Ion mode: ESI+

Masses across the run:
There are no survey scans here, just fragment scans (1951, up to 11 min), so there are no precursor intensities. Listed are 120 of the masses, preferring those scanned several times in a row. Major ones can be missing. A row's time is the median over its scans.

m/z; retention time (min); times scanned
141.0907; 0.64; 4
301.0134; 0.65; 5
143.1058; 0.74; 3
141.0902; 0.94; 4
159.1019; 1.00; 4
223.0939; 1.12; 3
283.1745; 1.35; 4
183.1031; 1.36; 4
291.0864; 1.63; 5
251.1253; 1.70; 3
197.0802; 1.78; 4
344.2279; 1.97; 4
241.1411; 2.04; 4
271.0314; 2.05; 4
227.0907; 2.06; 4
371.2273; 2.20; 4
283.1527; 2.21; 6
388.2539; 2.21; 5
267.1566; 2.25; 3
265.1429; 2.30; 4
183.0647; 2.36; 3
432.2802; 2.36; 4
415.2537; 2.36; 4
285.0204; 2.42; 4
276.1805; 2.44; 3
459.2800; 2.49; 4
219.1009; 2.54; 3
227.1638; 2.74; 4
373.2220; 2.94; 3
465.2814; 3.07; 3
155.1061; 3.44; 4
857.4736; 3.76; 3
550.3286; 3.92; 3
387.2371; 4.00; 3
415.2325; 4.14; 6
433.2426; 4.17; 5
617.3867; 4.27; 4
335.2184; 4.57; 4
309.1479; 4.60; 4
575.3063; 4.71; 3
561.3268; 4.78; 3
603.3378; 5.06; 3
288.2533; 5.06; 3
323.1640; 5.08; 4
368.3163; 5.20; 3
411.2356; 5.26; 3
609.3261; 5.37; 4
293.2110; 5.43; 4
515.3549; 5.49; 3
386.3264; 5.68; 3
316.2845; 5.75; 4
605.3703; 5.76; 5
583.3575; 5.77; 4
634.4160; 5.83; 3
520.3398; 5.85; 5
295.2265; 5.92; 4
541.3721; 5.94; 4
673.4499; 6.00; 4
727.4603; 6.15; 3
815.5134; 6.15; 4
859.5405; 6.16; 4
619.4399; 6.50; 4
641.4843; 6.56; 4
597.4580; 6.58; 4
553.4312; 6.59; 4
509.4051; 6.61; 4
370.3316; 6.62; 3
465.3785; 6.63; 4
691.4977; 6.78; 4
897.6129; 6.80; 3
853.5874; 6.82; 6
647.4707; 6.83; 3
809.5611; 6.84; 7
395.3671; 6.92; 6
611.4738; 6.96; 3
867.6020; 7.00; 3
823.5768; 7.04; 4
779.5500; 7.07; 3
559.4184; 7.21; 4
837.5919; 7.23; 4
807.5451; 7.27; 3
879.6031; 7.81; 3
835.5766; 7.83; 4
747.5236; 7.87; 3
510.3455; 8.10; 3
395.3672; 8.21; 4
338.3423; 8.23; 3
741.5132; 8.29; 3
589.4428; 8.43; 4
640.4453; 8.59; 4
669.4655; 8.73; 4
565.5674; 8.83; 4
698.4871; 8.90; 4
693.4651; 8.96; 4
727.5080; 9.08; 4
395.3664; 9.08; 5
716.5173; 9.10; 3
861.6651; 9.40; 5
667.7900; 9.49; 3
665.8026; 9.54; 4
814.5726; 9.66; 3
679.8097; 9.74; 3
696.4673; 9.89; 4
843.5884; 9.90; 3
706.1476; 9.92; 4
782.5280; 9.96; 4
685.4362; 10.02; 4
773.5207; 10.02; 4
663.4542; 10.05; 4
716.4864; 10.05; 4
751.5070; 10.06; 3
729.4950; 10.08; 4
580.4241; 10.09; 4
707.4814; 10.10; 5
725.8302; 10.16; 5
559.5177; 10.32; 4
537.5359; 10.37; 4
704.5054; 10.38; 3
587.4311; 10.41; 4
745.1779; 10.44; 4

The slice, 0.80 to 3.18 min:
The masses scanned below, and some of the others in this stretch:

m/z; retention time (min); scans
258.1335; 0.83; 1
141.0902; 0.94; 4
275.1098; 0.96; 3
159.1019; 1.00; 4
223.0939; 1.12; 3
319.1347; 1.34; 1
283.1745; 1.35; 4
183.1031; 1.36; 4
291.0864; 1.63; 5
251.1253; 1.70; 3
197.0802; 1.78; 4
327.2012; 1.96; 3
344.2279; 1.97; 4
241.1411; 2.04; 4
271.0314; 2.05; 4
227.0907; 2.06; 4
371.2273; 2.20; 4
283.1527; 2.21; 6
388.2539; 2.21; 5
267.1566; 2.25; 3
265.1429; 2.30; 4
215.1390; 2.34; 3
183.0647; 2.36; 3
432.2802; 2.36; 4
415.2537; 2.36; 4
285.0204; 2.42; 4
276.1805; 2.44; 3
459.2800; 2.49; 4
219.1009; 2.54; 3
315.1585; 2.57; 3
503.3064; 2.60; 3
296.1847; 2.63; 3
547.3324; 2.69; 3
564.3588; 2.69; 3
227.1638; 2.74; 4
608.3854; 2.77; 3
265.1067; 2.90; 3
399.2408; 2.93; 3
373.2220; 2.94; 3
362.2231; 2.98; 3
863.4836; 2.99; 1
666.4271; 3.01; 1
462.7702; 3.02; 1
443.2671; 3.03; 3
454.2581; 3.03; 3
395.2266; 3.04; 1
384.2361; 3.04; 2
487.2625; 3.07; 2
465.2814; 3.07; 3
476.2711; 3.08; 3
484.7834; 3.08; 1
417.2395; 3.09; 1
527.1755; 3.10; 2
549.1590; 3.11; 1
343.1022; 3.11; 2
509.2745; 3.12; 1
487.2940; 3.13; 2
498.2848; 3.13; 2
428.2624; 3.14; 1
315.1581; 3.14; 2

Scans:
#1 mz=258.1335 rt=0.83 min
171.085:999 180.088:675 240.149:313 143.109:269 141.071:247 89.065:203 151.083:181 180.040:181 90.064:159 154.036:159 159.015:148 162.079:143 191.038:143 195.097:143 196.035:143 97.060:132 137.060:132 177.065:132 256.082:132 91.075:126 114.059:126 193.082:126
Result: Small ions: 137.060 C8H9O2+, 91.075 C4H11O2+.

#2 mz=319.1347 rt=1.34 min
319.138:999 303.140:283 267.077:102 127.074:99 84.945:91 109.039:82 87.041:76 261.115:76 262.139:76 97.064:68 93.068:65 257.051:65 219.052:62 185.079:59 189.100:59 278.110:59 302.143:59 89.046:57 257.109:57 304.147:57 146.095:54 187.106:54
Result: Small ions: 109.039 C5H5N2O+.

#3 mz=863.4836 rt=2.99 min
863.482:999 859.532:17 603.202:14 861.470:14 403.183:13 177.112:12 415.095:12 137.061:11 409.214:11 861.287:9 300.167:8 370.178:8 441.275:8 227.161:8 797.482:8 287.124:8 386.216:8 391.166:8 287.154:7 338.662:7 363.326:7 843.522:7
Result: Tentative composition C37H76NaO20+. Another ion of the same compound would help confirm this.

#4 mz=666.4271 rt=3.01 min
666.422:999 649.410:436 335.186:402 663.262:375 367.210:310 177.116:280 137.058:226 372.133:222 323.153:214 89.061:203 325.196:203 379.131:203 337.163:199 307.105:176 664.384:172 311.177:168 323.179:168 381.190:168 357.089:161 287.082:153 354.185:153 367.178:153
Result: Tentative composition C29H64NO15+. A better scan would help confirm this.

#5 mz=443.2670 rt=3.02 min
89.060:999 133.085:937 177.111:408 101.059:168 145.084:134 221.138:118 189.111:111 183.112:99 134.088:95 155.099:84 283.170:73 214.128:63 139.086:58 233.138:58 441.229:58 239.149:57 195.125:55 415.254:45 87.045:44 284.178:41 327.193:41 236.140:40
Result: Small ions: 139.086 C7H11N2O+, 101.059 C5H9O2+, 89.060 C4H9O2+. Commonly read as 89.060 (polyethylene glycol unit), though other structures fit.

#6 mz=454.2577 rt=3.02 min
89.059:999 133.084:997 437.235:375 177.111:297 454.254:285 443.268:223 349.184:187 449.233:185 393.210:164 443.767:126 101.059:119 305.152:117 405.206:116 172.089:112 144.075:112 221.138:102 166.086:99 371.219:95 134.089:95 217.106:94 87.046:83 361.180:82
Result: Small ions: 166.086 C9H12NO2+, 89.059 C4H9O2+. Commonly read as 89.059 (polyethylene glycol unit), though other structures fit.

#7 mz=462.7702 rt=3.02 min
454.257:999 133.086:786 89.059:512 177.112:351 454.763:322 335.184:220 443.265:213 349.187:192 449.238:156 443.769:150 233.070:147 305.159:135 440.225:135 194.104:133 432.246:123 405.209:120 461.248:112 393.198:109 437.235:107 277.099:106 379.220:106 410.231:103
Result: Small ions: 133.086 C6H13O3+, 89.059 C4H9O2+. Commonly read as 133.086 (polyethylene glycol unit), 89.059 (polyethylene glycol unit), though other structures fit.

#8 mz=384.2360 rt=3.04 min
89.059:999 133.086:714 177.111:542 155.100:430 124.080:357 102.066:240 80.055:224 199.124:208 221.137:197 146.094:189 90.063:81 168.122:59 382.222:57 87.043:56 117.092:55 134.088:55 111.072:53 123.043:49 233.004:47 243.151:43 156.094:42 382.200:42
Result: Tentative composition C20H34NO6+. A better scan would help confirm this. Confidence 0.84.
Peaks: 177.111: C8H17O4+ | 133.086: C6H13O3+ | 123.043: C7H7O2+ | 89.059: C4H9O2+

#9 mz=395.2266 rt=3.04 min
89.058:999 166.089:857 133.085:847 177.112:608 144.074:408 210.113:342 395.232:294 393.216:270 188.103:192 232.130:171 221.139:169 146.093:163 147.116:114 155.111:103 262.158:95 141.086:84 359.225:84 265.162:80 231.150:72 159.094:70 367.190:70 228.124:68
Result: Small ions: 147.116 C11H15+.

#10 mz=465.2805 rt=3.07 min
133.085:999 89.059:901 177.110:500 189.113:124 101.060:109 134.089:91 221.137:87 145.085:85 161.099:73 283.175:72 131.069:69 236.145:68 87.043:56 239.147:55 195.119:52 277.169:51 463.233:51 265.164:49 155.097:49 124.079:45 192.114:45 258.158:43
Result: Small ions: 133.085 C6H13O3+, 101.060 C5H9O2+, 89.059 C4H9O2+. Commonly read as 133.085 (polyethylene glycol unit), 89.059 (polyethylene glycol unit), though other structures fit.

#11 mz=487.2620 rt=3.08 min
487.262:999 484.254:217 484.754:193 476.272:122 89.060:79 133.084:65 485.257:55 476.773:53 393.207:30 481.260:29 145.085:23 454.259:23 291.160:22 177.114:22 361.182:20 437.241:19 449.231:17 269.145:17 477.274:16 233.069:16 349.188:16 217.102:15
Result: Small ions: 145.085 C7H13O3+, 89.060 C4H9O2+. Commonly read as 89.060 (polyethylene glycol unit), though other structures fit.

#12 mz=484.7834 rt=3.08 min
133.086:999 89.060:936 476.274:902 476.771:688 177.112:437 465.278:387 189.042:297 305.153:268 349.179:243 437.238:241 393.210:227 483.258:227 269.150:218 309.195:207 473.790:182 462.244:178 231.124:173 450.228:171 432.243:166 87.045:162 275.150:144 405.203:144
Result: Small ions: 133.086 C6H13O3+, 89.060 C4H9O2+. Commonly read as 133.086 (polyethylene glycol unit), 89.060 (polyethylene glycol unit), though other structures fit.

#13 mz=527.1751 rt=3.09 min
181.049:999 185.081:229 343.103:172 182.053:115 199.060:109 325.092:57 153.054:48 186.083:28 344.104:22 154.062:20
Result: [M+H]+ of C24H30O13; a weak lead is COc1cc(C(=O)OCC2OC(Oc3cc(OC)c(OC)c(OC)c3)C(O)C(O)C2O)cc(OC)c1O or something close to it. Confidence 0.53. Class: Tannins.
Peaks: 199.060: C9H11O5+ | 185.081: C9H13O4+ | 181.049: C9H9O4+ | 153.054: C8H9O3+
Candidates for C24H30O13 [M+H]+, with the chance of each: COc1cc(C(=O)OCC2OC(Oc3cc(OC)c(OC)c(OC)c3)C(O)C(O)C2O)cc(OC)c1O, p=12% | COc1cc(OC)c(OC2OC(COC(=O)c3cc(OC)c(O)c(OC)c3)C(O)C(O)C2O)c(OC)c1 (in silico), p=4% | not listed, p=84%

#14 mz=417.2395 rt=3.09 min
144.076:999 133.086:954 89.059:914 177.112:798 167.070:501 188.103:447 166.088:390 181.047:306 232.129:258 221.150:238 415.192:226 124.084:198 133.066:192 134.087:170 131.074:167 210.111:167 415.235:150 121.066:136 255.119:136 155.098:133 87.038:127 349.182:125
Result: Small ions: 167.070 C9H11O3+, 144.076 C5H10N3O2+, 133.086 C6H13O3+. Commonly read as 133.086 (polyethylene glycol unit), though other structures fit.

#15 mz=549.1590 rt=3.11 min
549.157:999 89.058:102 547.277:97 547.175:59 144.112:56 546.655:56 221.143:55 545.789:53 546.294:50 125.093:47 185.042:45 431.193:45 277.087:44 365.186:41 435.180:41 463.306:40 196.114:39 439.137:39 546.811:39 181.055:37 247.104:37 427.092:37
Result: Elutes with scan 13, and together they fit one molecule, C24H30O13, as [M+H]+ there and [M+Na]+ here. So this ion is probably C24H30NaO13+.

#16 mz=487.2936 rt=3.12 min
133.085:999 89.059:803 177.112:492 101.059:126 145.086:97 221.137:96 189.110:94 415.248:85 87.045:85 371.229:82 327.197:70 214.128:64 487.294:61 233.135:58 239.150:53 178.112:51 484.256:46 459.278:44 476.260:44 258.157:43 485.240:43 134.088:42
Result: Small ions: 133.085 C6H13O3+, 101.059 C5H9O2+. Commonly read as 133.085 (polyethylene glycol unit), though other structures fit.

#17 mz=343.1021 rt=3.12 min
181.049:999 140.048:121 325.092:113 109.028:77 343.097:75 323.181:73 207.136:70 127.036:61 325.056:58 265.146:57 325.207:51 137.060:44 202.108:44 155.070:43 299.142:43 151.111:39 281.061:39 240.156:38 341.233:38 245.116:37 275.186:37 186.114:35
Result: Ion C15H19O9+, likely [M+H]+ of C15H18O9; structure open. Confidence 0.81.
Peaks: 343.097: C15H19O9+ precursor | 325.092: C15H17O8+ (H2O lost) | 181.049: C9H9O4+ | 155.070: C8H11O3+ | 137.060: C8H9O2+ | 109.028: C6H5O2+

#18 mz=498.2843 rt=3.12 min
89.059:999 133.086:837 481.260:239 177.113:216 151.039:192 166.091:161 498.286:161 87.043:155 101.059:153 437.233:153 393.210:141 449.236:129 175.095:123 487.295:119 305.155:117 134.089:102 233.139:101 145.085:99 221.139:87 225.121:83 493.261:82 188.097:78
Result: Tentative composition C29H40NO6+. A better scan would help confirm this. Confidence 0.81.
Peaks: 498.286: C29H40NO6+ precursor | 233.139: C11H21O5+ | 175.095: C8H15O4+ | 151.039: C8H7O3+ | 145.085: C7H13O3+ | 101.059: C5H9O2+ | 87.043: C4H7O2+

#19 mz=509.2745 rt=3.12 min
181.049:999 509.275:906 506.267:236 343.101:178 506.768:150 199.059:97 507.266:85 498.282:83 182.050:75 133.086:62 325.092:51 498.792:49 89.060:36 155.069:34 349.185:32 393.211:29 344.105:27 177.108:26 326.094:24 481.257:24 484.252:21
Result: Ranked ion formulas (unconfirmed): C27H41O9+ 0.40. Small ions: 133.086 C6H13O3+.

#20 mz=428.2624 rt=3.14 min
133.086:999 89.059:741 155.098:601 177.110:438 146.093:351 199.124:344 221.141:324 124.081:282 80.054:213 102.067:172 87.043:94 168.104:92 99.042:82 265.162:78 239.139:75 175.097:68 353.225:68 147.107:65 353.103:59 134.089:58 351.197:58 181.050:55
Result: Tentative composition C22H38NO7+. A better scan would help confirm this. Confidence 0.80.
Peaks: 181.050: C9H9O4+ | 175.097: C8H15O4+ | 133.086: C6H13O3+ | 89.059: C4H9O2+ | 87.043: C4H7O2+

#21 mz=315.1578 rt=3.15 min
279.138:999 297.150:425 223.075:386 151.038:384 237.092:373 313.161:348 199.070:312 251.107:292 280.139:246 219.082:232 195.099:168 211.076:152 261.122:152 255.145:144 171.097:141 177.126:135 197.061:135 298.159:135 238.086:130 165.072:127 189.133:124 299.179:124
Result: The ion is C19H23O4+. A better scan would help confirm this.

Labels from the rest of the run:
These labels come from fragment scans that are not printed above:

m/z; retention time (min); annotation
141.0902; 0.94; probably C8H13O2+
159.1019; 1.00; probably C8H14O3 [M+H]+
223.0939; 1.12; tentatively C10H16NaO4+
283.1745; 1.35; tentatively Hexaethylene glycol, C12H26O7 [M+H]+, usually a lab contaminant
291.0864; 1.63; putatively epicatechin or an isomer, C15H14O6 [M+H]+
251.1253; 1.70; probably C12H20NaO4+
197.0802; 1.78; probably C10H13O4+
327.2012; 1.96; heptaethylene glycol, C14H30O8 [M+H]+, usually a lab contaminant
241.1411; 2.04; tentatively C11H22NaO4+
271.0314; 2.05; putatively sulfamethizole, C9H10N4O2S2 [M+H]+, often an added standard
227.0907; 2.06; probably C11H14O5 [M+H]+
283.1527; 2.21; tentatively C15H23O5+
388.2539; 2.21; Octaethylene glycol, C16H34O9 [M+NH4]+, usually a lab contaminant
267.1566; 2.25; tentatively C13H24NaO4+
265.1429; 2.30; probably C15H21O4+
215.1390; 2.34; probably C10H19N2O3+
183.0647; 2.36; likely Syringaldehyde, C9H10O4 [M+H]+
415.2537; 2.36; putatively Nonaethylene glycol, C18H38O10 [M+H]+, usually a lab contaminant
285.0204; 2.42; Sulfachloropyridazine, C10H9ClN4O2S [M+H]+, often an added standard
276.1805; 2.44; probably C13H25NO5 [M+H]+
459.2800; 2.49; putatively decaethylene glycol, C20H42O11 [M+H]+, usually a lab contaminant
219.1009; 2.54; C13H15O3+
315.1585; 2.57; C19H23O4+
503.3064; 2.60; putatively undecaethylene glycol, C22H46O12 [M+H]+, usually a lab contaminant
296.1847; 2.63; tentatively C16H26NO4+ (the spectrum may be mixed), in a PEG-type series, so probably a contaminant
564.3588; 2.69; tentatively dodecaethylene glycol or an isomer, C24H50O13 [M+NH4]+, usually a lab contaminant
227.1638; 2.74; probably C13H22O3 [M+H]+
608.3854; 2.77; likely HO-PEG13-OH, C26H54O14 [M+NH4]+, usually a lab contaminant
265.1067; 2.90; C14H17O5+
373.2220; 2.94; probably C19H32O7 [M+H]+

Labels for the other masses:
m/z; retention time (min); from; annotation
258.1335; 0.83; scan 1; no label
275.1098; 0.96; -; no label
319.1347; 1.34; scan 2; no label
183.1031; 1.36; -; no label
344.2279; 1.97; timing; probably [M+NH4]+ of the molecule that gives 327.2012 (heptaethylene glycol), usually a lab contaminant
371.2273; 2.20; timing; probably [M+H]+ of the molecule that gives 388.2539 (Octaethylene glycol), usually a lab contaminant
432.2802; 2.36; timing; probably [M+NH4]+ of the molecule that gives 415.2537 (putatively Nonaethylene glycol), usually a lab contaminant
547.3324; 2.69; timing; probably [M+H]+ of the molecule that gives 564.3588 (tentatively dodecaethylene glycol or an isomer), usually a lab contaminant
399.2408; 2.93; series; probably an ethoxylated polymer, one of a series with steps of C2H4O
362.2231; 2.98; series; probably an ethoxylated polymer, one of a series with steps of C2H4O
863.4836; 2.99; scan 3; tentatively C37H76NaO20+
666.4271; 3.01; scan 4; tentatively C29H64NO15+
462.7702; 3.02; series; probably an ethoxylated polymer, one of a series with steps of C2H4O
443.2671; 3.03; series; probably an ethoxylated polymer, one of a series with steps of C2H4O
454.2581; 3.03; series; probably an ethoxylated polymer, one of a series with steps of C2H4O
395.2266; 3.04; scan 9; no label
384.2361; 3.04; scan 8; tentatively C20H34NO6+, in a PEG-type series, so probably a contaminant
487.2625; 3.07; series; probably an ethoxylated polymer, one of a series with steps of C2H4O
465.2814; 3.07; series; probably an ethoxylated polymer, one of a series with steps of C2H4O
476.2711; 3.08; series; probably an ethoxylated polymer, one of a series with steps of C2H4O
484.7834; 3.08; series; probably an ethoxylated polymer, one of a series with steps of C2H4O
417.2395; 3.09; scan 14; no label
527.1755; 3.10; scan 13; tentatively COc1cc(C(=O)OCC2OC(Oc3cc(OC)c(OC)c(OC)c3)C(O)C(O)C2O)cc(OC)c1O or an isomer, C24H30O13 [M+H]+
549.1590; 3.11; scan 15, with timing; probably [M+Na]+ of the molecule that gives 527.1755 (C24H30O13)
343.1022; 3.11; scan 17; probably C15H18O9 [M+H]+
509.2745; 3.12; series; probably an ethoxylated polymer, one of a series with steps of C2H4O
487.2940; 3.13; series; probably an ethoxylated polymer, one of a series with steps of C2H4O
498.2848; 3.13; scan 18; tentatively C29H40NO6+, in a PEG-type series, so probably a contaminant
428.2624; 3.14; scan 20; tentatively C22H38NO7+, in a PEG-type series, so probably a contaminant
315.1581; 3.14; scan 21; probably C19H23O4+

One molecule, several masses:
- At 1.96 min, 2 masses probably come from one molecule, heptaethylene glycol (C14H30O8), usually a lab contaminant: 327.2012 [M+H]+ and 344.2279 [M+NH4]+.
- At 2.21 min, 2 masses probably come from one molecule, Octaethylene glycol (C16H34O9), usually a lab contaminant: 388.2539 [M+NH4]+ and 371.2273 [M+H]+.
- At 2.36 min, 2 masses probably come from one molecule, putatively Nonaethylene glycol (C18H38O10), usually a lab contaminant: 415.2537 [M+H]+ and 432.2802 [M+NH4]+.
- At 2.69 min, 2 masses probably come from one molecule, tentatively dodecaethylene glycol or an isomer (C24H50O13), usually a lab contaminant: 564.3588 [M+NH4]+ and 547.3324 [M+H]+.
- At 3.10 min, 2 masses probably come from one molecule, tentatively COc1cc(C(=O)OCC2OC(Oc3cc(OC)c(OC)c(OC)c3)C(O)C(O)C2O)cc(OC)c1O or an isomer (C24H30O13): 527.1755 [M+H]+ and 549.1590 [M+Na]+.